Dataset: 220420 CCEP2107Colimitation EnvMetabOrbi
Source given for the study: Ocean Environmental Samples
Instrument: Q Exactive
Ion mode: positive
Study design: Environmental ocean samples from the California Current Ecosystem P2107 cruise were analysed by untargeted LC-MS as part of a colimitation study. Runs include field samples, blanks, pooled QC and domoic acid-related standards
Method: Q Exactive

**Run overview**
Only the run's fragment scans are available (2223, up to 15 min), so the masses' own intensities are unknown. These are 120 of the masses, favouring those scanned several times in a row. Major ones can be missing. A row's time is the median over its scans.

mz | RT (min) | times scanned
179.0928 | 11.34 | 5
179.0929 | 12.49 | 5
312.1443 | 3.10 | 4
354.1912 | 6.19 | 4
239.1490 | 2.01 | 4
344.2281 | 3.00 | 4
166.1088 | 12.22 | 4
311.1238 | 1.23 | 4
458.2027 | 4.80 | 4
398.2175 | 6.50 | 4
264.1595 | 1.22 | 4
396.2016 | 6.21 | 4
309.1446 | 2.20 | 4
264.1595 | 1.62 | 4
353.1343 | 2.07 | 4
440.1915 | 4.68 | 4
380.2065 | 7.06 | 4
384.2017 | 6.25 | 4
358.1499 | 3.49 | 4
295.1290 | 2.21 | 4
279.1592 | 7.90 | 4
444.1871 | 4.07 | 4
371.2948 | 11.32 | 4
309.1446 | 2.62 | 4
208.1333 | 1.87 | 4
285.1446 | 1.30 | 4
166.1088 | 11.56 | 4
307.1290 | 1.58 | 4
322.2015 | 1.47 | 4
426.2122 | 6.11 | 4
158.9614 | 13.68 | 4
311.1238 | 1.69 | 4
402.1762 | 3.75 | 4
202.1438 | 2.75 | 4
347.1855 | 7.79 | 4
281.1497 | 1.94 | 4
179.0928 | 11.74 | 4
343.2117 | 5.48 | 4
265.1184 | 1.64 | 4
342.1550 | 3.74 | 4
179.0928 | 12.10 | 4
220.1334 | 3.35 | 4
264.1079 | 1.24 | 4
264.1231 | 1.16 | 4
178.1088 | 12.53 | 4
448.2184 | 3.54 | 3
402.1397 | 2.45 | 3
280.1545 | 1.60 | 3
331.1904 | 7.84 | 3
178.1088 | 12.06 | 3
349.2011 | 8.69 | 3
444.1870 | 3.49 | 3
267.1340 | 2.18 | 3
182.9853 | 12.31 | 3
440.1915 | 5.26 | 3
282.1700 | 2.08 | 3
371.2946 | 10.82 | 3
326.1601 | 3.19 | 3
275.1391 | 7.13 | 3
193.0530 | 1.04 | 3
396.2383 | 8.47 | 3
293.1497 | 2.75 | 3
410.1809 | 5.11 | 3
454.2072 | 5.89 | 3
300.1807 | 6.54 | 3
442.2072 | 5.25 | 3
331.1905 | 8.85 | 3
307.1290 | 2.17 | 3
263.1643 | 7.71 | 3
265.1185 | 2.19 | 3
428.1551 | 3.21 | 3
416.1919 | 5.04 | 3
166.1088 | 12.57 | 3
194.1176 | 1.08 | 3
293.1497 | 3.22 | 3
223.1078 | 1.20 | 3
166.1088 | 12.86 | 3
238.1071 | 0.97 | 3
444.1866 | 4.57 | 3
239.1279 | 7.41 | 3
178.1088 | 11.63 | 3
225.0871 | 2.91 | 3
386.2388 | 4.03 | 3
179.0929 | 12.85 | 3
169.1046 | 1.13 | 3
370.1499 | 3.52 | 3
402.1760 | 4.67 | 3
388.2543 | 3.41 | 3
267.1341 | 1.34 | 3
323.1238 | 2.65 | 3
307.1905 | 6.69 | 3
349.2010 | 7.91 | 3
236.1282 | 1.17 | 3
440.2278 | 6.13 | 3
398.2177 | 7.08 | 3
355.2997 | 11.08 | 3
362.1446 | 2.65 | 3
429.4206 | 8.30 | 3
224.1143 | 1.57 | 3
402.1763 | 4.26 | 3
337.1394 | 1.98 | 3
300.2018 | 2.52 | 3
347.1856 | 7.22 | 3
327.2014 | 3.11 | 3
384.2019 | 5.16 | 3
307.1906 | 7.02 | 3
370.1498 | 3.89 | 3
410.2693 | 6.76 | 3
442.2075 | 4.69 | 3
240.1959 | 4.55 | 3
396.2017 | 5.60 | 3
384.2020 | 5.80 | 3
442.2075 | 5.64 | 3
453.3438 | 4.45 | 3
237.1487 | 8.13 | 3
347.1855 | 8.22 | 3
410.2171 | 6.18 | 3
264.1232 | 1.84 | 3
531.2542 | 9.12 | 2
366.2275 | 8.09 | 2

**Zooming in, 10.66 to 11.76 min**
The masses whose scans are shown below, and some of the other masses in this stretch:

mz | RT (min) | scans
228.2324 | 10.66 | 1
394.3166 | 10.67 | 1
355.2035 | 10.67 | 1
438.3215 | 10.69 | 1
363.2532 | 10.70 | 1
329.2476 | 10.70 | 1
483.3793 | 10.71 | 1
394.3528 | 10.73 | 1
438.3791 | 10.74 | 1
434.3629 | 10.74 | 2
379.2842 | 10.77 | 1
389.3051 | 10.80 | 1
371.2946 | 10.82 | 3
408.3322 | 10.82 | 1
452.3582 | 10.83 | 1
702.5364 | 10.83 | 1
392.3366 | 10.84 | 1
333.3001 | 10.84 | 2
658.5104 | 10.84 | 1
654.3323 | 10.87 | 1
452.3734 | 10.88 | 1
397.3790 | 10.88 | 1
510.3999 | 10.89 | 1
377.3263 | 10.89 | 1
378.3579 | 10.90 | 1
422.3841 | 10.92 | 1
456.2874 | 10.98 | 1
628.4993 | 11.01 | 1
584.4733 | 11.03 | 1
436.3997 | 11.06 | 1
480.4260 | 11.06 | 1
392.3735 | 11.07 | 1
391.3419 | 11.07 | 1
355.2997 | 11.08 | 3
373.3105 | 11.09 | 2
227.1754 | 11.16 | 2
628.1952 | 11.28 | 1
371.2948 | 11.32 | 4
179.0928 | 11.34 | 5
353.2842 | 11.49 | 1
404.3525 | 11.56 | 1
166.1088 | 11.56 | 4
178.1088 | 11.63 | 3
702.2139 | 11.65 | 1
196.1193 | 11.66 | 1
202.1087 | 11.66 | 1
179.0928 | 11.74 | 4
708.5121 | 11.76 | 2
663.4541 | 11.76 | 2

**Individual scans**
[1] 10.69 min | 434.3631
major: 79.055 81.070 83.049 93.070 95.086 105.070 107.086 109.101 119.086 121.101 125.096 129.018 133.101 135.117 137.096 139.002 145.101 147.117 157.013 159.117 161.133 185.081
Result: Ion C27H48NO3+, likely [M+NH4]+ of C27H44O3; structure open.
Peaks: 161.133 C12H17+ | 159.117 C12H15+ | 147.117 C11H15+ | 145.101 C11H13+ | 137.096 C9H13O+ | 135.117 C10H15+ | 133.101 C10H13+ | 125.096 C8H13O+ | 121.101 C9H13+ | 119.086 C9H11+ | 109.101 C8H13+ | 107.086 C8H11+ | 105.070 C8H9+ | 95.086 C7H11+ | 93.070 C7H9+ | 83.049 C5H7O+ | 81.070 C6H9+ | 79.055 C6H7+

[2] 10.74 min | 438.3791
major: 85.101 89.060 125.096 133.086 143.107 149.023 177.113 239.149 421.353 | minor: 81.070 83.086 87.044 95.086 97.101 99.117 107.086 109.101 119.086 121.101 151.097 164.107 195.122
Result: Ion C23H52NO6+, likely [M+NH4]+ of C23H48O6; structure open. Class: Organooxygen compounds.
Peaks: 421.353 C23H49O6+ (NH3 lost) | 239.149 C10H23O6+ (C13H29N lost) | 164.107 C10H14NO+ | 151.097 C6H15O4+ | 143.107 C8H15O2+ | 125.096 C8H13O+ | 121.101 C9H13+ | 119.086 C9H11+ | 109.101 C8H13+ | 107.086 C8H11+ | 97.101 C7H13+ | 95.086 C7H11+ | 85.101 C6H13+ | 83.086 C6H11+ | 81.070 C6H9+

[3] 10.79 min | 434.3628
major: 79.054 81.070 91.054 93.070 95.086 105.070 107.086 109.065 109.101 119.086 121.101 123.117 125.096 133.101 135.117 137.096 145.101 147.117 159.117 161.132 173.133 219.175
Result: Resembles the [M+NH4]+ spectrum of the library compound (C=CCCC=CC#CCCCCCCCCC1C(=O)OC(C)C1O, m/z 350.2690); the precursor differs by +C6H12. Ion C27H48NO3+, neutral C27H44O3. The link is tentative.
Peaks: 219.175 C15H23O+ | 173.133 C13H17+ | 161.132 C12H17+ | 159.117 C12H15+ | 147.117 C11H15+ | 145.101 C11H13+ | 135.117 C10H15+ | 133.101 C10H13+ | 123.117 C9H15+ | 121.101 C9H13+ | 119.086 C9H11+ | 109.101 C8H13+ | 109.065 C7H9O+ | 107.086 C8H11+ | 105.070 C8H9+ | 95.086 C7H11+ | 93.070 C7H9+ | 91.054 C7H7+ | 81.070 C6H9+ | 79.054 C6H7+

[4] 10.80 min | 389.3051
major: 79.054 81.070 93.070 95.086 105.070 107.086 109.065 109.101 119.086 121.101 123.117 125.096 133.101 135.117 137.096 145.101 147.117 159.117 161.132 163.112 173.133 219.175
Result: Ion C25H41O3+, likely [M+H]+ of C25H40O3; structure open.
Peaks: 219.175 C15H23O+ (C10H18O2 lost) | 173.133 C13H17+ | 163.112 C11H15O+ | 161.132 C12H17+ | 159.117 C12H15+ | 147.117 C11H15+ | 145.101 C11H13+ | 137.096 C9H13O+ | 135.117 C10H15+ | 133.101 C10H13+ | 125.096 C8H13O+ | 123.117 C9H15+ | 121.101 C9H13+ | 119.086 C9H11+ | 109.101 C8H13+ | 109.065 C7H9O+ | 107.086 C8H11+ | 105.070 C8H9+ | 95.086 C7H11+ | 93.070 C7H9+ | 81.070 C6H9+ | 79.054 C6H7+

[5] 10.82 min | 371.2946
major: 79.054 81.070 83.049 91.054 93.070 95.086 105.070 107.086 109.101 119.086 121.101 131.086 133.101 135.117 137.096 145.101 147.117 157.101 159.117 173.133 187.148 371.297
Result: Appears at about the same time as scan 4, and together they fit one molecule, C25H40O3, as [M+H]+ there and [M+H-H2O]+ here. That would make the ion C25H39O2+.
Peaks: 371.297 precursor | 187.148 C14H19+ (C11H20O2 lost) | 173.133 C13H17+ (C12H22O2 lost) | 159.117 C12H15+ | 157.101 C12H13+ | 147.117 C11H15+ | 145.101 C11H13+ | 137.096 C9H13O+ | 135.117 C10H15+ | 133.101 C10H13+ | 131.086 C10H11+ | 121.101 C9H13+ | 119.086 C9H11+ | 109.101 C8H13+ | 107.086 C8H11+ | 105.070 C8H9+ | 95.086 C7H11+ | 93.070 C7H9+ | 91.054 C7H7+ | 83.049 C5H7O+ | 81.070 C6H9+ | 79.054 C6H7+

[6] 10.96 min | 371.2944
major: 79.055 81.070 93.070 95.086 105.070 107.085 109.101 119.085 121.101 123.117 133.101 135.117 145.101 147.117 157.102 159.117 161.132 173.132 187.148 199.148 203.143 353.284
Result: Comes out with scan 4, and together they fit one molecule, C25H40O3, as [M+H]+ there and [M+H-H2O]+ here. So this ion is probably C25H39O2+.
Peaks: 353.284 C25H37O+ (H2O lost) | 203.143 C14H19O+ (C11H20O lost) | 199.148 C15H19+ (C10H20O2 lost) | 187.148 C14H19+ (C11H20O2 lost) | 173.132 C13H17+ (C12H22O2 lost) | 161.132 C12H17+ | 159.117 C12H15+ | 157.102 C12H13+ | 147.117 C11H15+ | 145.101 C11H13+ | 135.117 C10H15+ | 133.101 C10H13+ | 123.117 C9H15+ | 121.101 C9H13+ | 119.085 C9H11+ | 109.101 C8H13+ | 107.085 C8H11+ | 105.070 C8H9+ | 95.086 C7H11+ | 93.070 C7H9+ | 81.070 C6H9+ | 79.055 C6H7+

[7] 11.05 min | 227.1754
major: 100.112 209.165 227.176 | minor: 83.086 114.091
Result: Ion formula C12H23N2O2+; adduct and structure open.
Peaks: 227.176 precursor | 209.165 C12H21N2O+ (H2O lost) | 100.112 C6H14N+ (C6H9NO2 lost)

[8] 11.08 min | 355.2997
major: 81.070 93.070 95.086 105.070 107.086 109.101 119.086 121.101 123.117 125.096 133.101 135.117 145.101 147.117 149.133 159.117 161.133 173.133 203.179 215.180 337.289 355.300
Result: Level 3: related to the [M+H-H2O]+ ion of 24-oxocholesterol (LMST01010133), CC(C)C(=O)CCC(C)C1CCC2C3CC=C4CC(O)CCC4(C)C3CCC12C, with -C2H4 (-28.0313 Da). Ion formula C25H39O+. The formula is firmer than the structure.
Peaks: 355.300 precursor | 337.289 C25H37+ (H2O lost) | 215.180 C16H23+ (C9H16O lost) | 203.179 C15H23+ (C10H16O lost) | 173.133 C13H17+ (C12H22O lost) | 161.133 C12H17+ (C13H22O lost) | 159.117 C12H15+ (C13H24O lost) | 149.133 C11H17+ | 147.117 C11H15+ | 145.101 C11H13+ | 135.117 C10H15+ | 133.101 C10H13+ | 123.117 C9H15+ | 121.101 C9H13+ | 119.086 C9H11+ | 109.101 C8H13+ | 107.086 C8H11+ | 105.070 C8H9+ | 95.086 C7H11+ | 93.070 C7H9+ | 81.070 C6H9+

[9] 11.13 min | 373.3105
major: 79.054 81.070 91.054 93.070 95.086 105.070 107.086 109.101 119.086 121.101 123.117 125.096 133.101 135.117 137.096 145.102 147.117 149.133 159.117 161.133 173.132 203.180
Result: Ion formula C25H41O2+; adduct and structure open.
Peaks: 203.180 C15H23+ (C10H18O2 lost) | 173.132 C13H17+ | 161.133 C12H17+ | 159.117 C12H15+ | 149.133 C11H17+ | 147.117 C11H15+ | 145.102 C11H13+ | 137.096 C9H13O+ | 135.117 C10H15+ | 133.101 C10H13+ | 125.096 C8H13O+ | 123.117 C9H15+ | 121.101 C9H13+ | 119.086 C9H11+ | 109.101 C8H13+ | 107.086 C8H11+ | 105.070 C8H9+ | 95.086 C7H11+ | 93.070 C7H9+ | 91.054 C7H7+ | 81.070 C6H9+ | 79.054 C6H7+

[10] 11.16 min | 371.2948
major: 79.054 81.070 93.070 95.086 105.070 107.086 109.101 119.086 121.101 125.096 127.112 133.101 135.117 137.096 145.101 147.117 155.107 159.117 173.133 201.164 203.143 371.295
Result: Ion formula C25H39O2+; adduct and structure open.
Peaks: 371.295 precursor | 203.143 C14H19O+ (C11H20O lost) | 201.164 C15H21+ (C10H18O2 lost) | 173.133 C13H17+ (C12H22O2 lost) | 159.117 C12H15+ | 155.107 C9H15O2+ | 147.117 C11H15+ | 145.101 C11H13+ | 137.096 C9H13O+ | 135.117 C10H15+ | 133.101 C10H13+ | 127.112 C8H15O+ | 125.096 C8H13O+ | 121.101 C9H13+ | 119.086 C9H11+ | 109.101 C8H13+ | 107.086 C8H11+ | 105.070 C8H9+ | 95.086 C7H11+ | 93.070 C7H9+ | 81.070 C6H9+ | 79.054 C6H7+

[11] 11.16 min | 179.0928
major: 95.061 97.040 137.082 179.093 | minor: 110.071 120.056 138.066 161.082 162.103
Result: Ion formula C8H11N4O+; adduct and structure open.
Peaks: 179.093 precursor | 137.082 C6H9N4+ (C2H2O lost) | 97.040 C4H5N2O+ (C4H6N2 lost) | 95.061 C5H7N2+ (C3H4N2O lost)

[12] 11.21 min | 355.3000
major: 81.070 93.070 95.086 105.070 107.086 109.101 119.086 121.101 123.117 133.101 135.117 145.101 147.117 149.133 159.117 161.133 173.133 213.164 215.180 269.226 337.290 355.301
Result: Ion formula C25H39O+; adduct and structure open.
Peaks: 355.301 precursor | 337.290 C25H37+ (H2O lost) | 269.226 C20H29+ (C5H10O lost) | 215.180 C16H23+ (C9H16O lost) | 213.164 C16H21+ (C9H18O lost) | 173.133 C13H17+ (C12H22O lost) | 161.133 C12H17+ (C13H22O lost) | 159.117 C12H15+ (C13H24O lost) | 149.133 C11H17+ | 147.117 C11H15+ | 145.101 C11H13+ | 135.117 C10H15+ | 133.101 C10H13+ | 123.117 C9H15+ | 121.101 C9H13+ | 119.086 C9H11+ | 109.101 C8H13+ | 107.086 C8H11+ | 105.070 C8H9+ | 95.086 C7H11+ | 93.070 C7H9+ | 81.070 C6H9+

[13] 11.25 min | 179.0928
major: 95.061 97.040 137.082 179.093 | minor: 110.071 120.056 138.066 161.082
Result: Ion formula C8H11N4O+; adduct and structure open.
Peaks: 179.093 precursor | 137.082 C6H9N4+ (C2H2O lost) | 97.040 C4H5N2O+ (C4H6N2 lost) | 95.061 C5H7N2+ (C3H4N2O lost)

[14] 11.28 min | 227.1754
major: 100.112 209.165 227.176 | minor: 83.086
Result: Ion formula C12H23N2O2+; adduct and structure open.
Peaks: 227.176 precursor | 209.165 C12H21N2O+ (H2O lost) | 100.112 C6H14N+ (C6H9NO2 lost)

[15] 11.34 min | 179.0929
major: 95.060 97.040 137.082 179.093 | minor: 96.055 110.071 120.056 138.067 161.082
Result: Ion formula C8H11N4O+; adduct and structure open.
Peaks: 179.093 precursor | 137.082 C6H9N4+ (C2H2O lost) | 120.056 C6H6N3+ (C2H5NO lost) | 97.040 C4H5N2O+ (C4H6N2 lost) | 95.060 C5H7N2+ (C3H4N2O lost)

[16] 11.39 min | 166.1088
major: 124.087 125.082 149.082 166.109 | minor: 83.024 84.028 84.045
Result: Ion formula C7H12N5+; adduct and structure open.
Peaks: 166.109 precursor | 149.082 C7H9N4+ (NH3 lost) | 125.082 C5H9N4+ (C2H3N lost) | 124.087 C6H10N3+ (CH2N2 lost)

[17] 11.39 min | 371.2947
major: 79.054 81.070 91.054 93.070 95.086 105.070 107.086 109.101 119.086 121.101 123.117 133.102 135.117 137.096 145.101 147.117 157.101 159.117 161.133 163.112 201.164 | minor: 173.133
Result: Ion formula C25H39O2+; adduct and structure open.
Peaks: 201.164 C15H21+ (C10H18O2 lost) | 173.133 C13H17+ (C12H22O2 lost) | 163.112 C11H15O+ | 161.133 C12H17+ | 159.117 C12H15+ | 157.101 C12H13+ | 147.117 C11H15+ | 145.101 C11H13+ | 137.096 C9H13O+ | 135.117 C10H15+ | 133.102 C10H13+ | 123.117 C9H15+ | 121.101 C9H13+ | 119.086 C9H11+ | 109.101 C8H13+ | 107.086 C8H11+ | 105.070 C8H9+ | 95.086 C7H11+ | 93.070 C7H9+ | 91.054 C7H7+ | 81.070 C6H9+ | 79.054 C6H7+

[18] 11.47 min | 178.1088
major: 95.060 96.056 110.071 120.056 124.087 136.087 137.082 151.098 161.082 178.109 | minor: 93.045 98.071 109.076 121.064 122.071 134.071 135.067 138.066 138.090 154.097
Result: Ion formula C8H12N5+; adduct and structure open.
Peaks: 178.109 precursor | 161.082 C8H9N4+ (NH3 lost) | 151.098 C7H11N4+ (HCN lost) | 137.082 C6H9N4+ (C2H3N lost) | 136.087 C7H10N3+ (CH2N2 lost) | 124.087 C6H10N3+ (C2H2N2 lost) | 120.056 C6H6N3+ (C2H6N2 lost) | 110.071 C5H8N3+ (C3H4N2 lost) | 96.056 C4H6N3+ (C4H6N2 lost) | 95.060 C5H7N2+ (C3H5N3 lost)

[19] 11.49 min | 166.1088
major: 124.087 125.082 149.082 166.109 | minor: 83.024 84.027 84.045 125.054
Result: Ion formula C7H12N5+; adduct and structure open.
Peaks: 166.109 precursor | 149.082 C7H9N4+ (NH3 lost) | 125.082 C5H9N4+ (C2H3N lost) | 124.087 C6H10N3+ (CH2N2 lost)

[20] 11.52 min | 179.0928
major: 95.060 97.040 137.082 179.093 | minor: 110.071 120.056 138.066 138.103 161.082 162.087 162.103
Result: Ion formula C8H11N4O+; adduct and structure open.
Peaks: 179.093 precursor | 138.066 C6H8N3O+ (C2H3N lost) | 137.082 C6H9N4+ (C2H2O lost) | 120.056 C6H6N3+ (C2H5NO lost) | 97.040 C4H5N2O+ (C4H6N2 lost) | 95.060 C5H7N2+ (C3H4N2O lost)

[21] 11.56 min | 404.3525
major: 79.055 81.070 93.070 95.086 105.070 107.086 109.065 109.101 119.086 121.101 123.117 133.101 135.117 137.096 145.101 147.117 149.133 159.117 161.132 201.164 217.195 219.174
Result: Ion formula C26H46NO2+; adduct and structure open.
Peaks: 219.174 C15H23O+ (C11H23NO lost) | 217.195 C16H25+ (C10H21NO2 lost) | 201.164 C15H21+ | 161.132 C12H17+ | 159.117 C12H15+ | 149.133 C11H17+ | 147.117 C11H15+ | 145.101 C11H13+ | 137.096 C9H13O+ | 135.117 C10H15+ | 133.101 C10H13+ | 123.117 C9H15+ | 121.101 C9H13+ | 119.086 C9H11+ | 109.101 C8H13+ | 109.065 C7H9O+ | 107.086 C8H11+ | 105.070 C8H9+ | 95.086 C7H11+ | 93.070 C7H9+ | 81.070 C6H9+ | 79.055 C6H7+

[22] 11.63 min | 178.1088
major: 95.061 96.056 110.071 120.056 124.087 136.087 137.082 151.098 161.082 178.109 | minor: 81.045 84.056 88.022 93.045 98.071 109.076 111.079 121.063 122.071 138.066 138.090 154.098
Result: Ion formula C8H12N5+; adduct and structure open.
Peaks: 178.109 precursor | 161.082 C8H9N4+ (NH3 lost) | 151.098 C7H11N4+ (HCN lost) | 137.082 C6H9N4+ (C2H3N lost) | 136.087 C7H10N3+ (CH2N2 lost) | 124.087 C6H10N3+ (C2H2N2 lost) | 122.071 C6H8N3+ (C2H4N2 lost) | 120.056 C6H6N3+ (C2H6N2 lost) | 110.071 C5H8N3+ (C3H4N2 lost) | 96.056 C4H6N3+ (C4H6N2 lost) | 95.061 C5H7N2+ (C3H5N3 lost)

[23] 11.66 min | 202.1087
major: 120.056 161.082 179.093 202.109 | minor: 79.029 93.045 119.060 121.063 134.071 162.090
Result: Ion formula C10H12N5+; adduct and structure open.
Peaks: 202.109 precursor | 161.082 C8H9N4+ (C2H3N lost) | 120.056 C6H6N3+ (C4H6N2 lost) | 93.045 C5H5N2+ (C5H7N3 lost) | 79.029 C4H3N2+ (C6H9N3 lost)

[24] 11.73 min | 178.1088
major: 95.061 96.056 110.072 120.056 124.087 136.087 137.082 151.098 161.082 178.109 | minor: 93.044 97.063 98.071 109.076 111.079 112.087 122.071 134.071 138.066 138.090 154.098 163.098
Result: Ion formula C8H12N5+; adduct and structure open.
Peaks: 178.109 precursor | 161.082 C8H9N4+ (NH3 lost) | 151.098 C7H11N4+ (HCN lost) | 137.082 C6H9N4+ (C2H3N lost) | 136.087 C7H10N3+ (CH2N2 lost) | 124.087 C6H10N3+ (C2H2N2 lost) | 122.071 C6H8N3+ (C2H4N2 lost) | 120.056 C6H6N3+ (C2H6N2 lost) | 110.072 C5H8N3+ (C3H4N2 lost) | 109.076 C6H9N2+ (C2H3N3 lost) | 96.056 C4H6N3+ (C4H6N2 lost) | 95.061 C5H7N2+ (C3H5N3 lost)

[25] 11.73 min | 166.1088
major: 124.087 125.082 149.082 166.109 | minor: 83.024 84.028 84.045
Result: Ion formula C7H12N5+; adduct and structure open.
Peaks: 166.109 precursor | 149.082 C7H9N4+ (NH3 lost) | 125.082 C5H9N4+ (C2H3N lost) | 124.087 C6H10N3+ (CH2N2 lost)

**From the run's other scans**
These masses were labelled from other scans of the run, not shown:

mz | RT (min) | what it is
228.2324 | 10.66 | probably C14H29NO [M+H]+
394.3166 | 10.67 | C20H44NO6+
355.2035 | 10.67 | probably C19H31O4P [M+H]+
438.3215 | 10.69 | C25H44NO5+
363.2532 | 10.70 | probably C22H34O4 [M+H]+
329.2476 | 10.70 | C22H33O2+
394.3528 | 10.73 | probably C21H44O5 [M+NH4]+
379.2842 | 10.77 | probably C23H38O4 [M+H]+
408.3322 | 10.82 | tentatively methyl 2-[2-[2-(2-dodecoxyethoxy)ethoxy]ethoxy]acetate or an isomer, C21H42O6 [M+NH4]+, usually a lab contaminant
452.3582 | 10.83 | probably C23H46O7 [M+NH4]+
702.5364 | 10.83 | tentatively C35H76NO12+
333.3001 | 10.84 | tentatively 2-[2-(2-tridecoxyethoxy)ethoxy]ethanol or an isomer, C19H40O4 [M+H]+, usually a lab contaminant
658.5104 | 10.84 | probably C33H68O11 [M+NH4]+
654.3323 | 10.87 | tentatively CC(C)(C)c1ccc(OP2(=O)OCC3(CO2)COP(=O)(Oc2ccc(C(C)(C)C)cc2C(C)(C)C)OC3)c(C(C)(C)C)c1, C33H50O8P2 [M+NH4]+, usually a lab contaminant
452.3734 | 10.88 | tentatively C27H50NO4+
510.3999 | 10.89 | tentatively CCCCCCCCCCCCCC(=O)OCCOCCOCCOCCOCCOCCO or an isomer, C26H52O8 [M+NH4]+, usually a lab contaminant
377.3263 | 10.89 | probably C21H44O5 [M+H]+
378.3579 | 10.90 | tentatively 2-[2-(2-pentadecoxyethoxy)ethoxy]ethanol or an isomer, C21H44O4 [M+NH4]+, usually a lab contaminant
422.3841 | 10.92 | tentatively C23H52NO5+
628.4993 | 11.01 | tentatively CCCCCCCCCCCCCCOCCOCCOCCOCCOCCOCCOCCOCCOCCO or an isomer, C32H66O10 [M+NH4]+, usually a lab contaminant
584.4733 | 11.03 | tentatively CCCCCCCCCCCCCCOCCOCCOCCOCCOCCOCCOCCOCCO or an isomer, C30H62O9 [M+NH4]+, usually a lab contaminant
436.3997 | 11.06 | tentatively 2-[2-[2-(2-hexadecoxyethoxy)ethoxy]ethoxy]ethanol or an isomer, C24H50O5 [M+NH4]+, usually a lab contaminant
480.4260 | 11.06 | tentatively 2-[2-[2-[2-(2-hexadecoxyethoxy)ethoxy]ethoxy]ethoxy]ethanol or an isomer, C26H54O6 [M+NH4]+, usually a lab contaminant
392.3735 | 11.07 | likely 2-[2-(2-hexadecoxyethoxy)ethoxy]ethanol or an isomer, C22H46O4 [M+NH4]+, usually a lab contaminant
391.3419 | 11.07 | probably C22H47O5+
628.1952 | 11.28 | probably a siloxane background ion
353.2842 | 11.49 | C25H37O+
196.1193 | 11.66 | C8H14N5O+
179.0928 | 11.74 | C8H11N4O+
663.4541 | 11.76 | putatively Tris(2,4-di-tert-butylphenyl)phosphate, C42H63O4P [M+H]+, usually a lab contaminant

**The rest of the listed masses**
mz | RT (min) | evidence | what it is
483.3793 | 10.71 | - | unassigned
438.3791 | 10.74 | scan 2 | probably C23H48O6 [M+NH4]+
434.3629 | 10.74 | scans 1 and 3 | probably C27H44O3 [M+NH4]+
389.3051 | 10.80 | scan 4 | probably C25H40O3 [M+H]+
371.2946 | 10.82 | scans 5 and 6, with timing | probably [M+H-H2O]+ of the molecule that gives 389.3051 (C25H40O3)
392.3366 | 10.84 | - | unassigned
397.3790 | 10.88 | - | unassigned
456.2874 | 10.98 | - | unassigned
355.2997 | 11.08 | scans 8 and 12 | C25H39O+
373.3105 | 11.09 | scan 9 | C25H41O2+
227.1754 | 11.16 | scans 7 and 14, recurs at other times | C12H23N2O2+ (perhaps background, or a peak's tail)
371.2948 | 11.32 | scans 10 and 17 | C25H39O2+
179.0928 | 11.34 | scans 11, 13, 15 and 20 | C8H11N4O+
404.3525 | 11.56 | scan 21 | C26H46NO2+
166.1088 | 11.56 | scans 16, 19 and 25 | C7H12N5+
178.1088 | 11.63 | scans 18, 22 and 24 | C8H12N5+
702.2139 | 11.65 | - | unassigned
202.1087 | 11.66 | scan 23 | C10H12N5+
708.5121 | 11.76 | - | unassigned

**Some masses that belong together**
- At 10.80 min, 2 masses probably come from one molecule, C25H40O3: 389.3051 [M+H]+ and 371.2946 [M+H-H2O]+.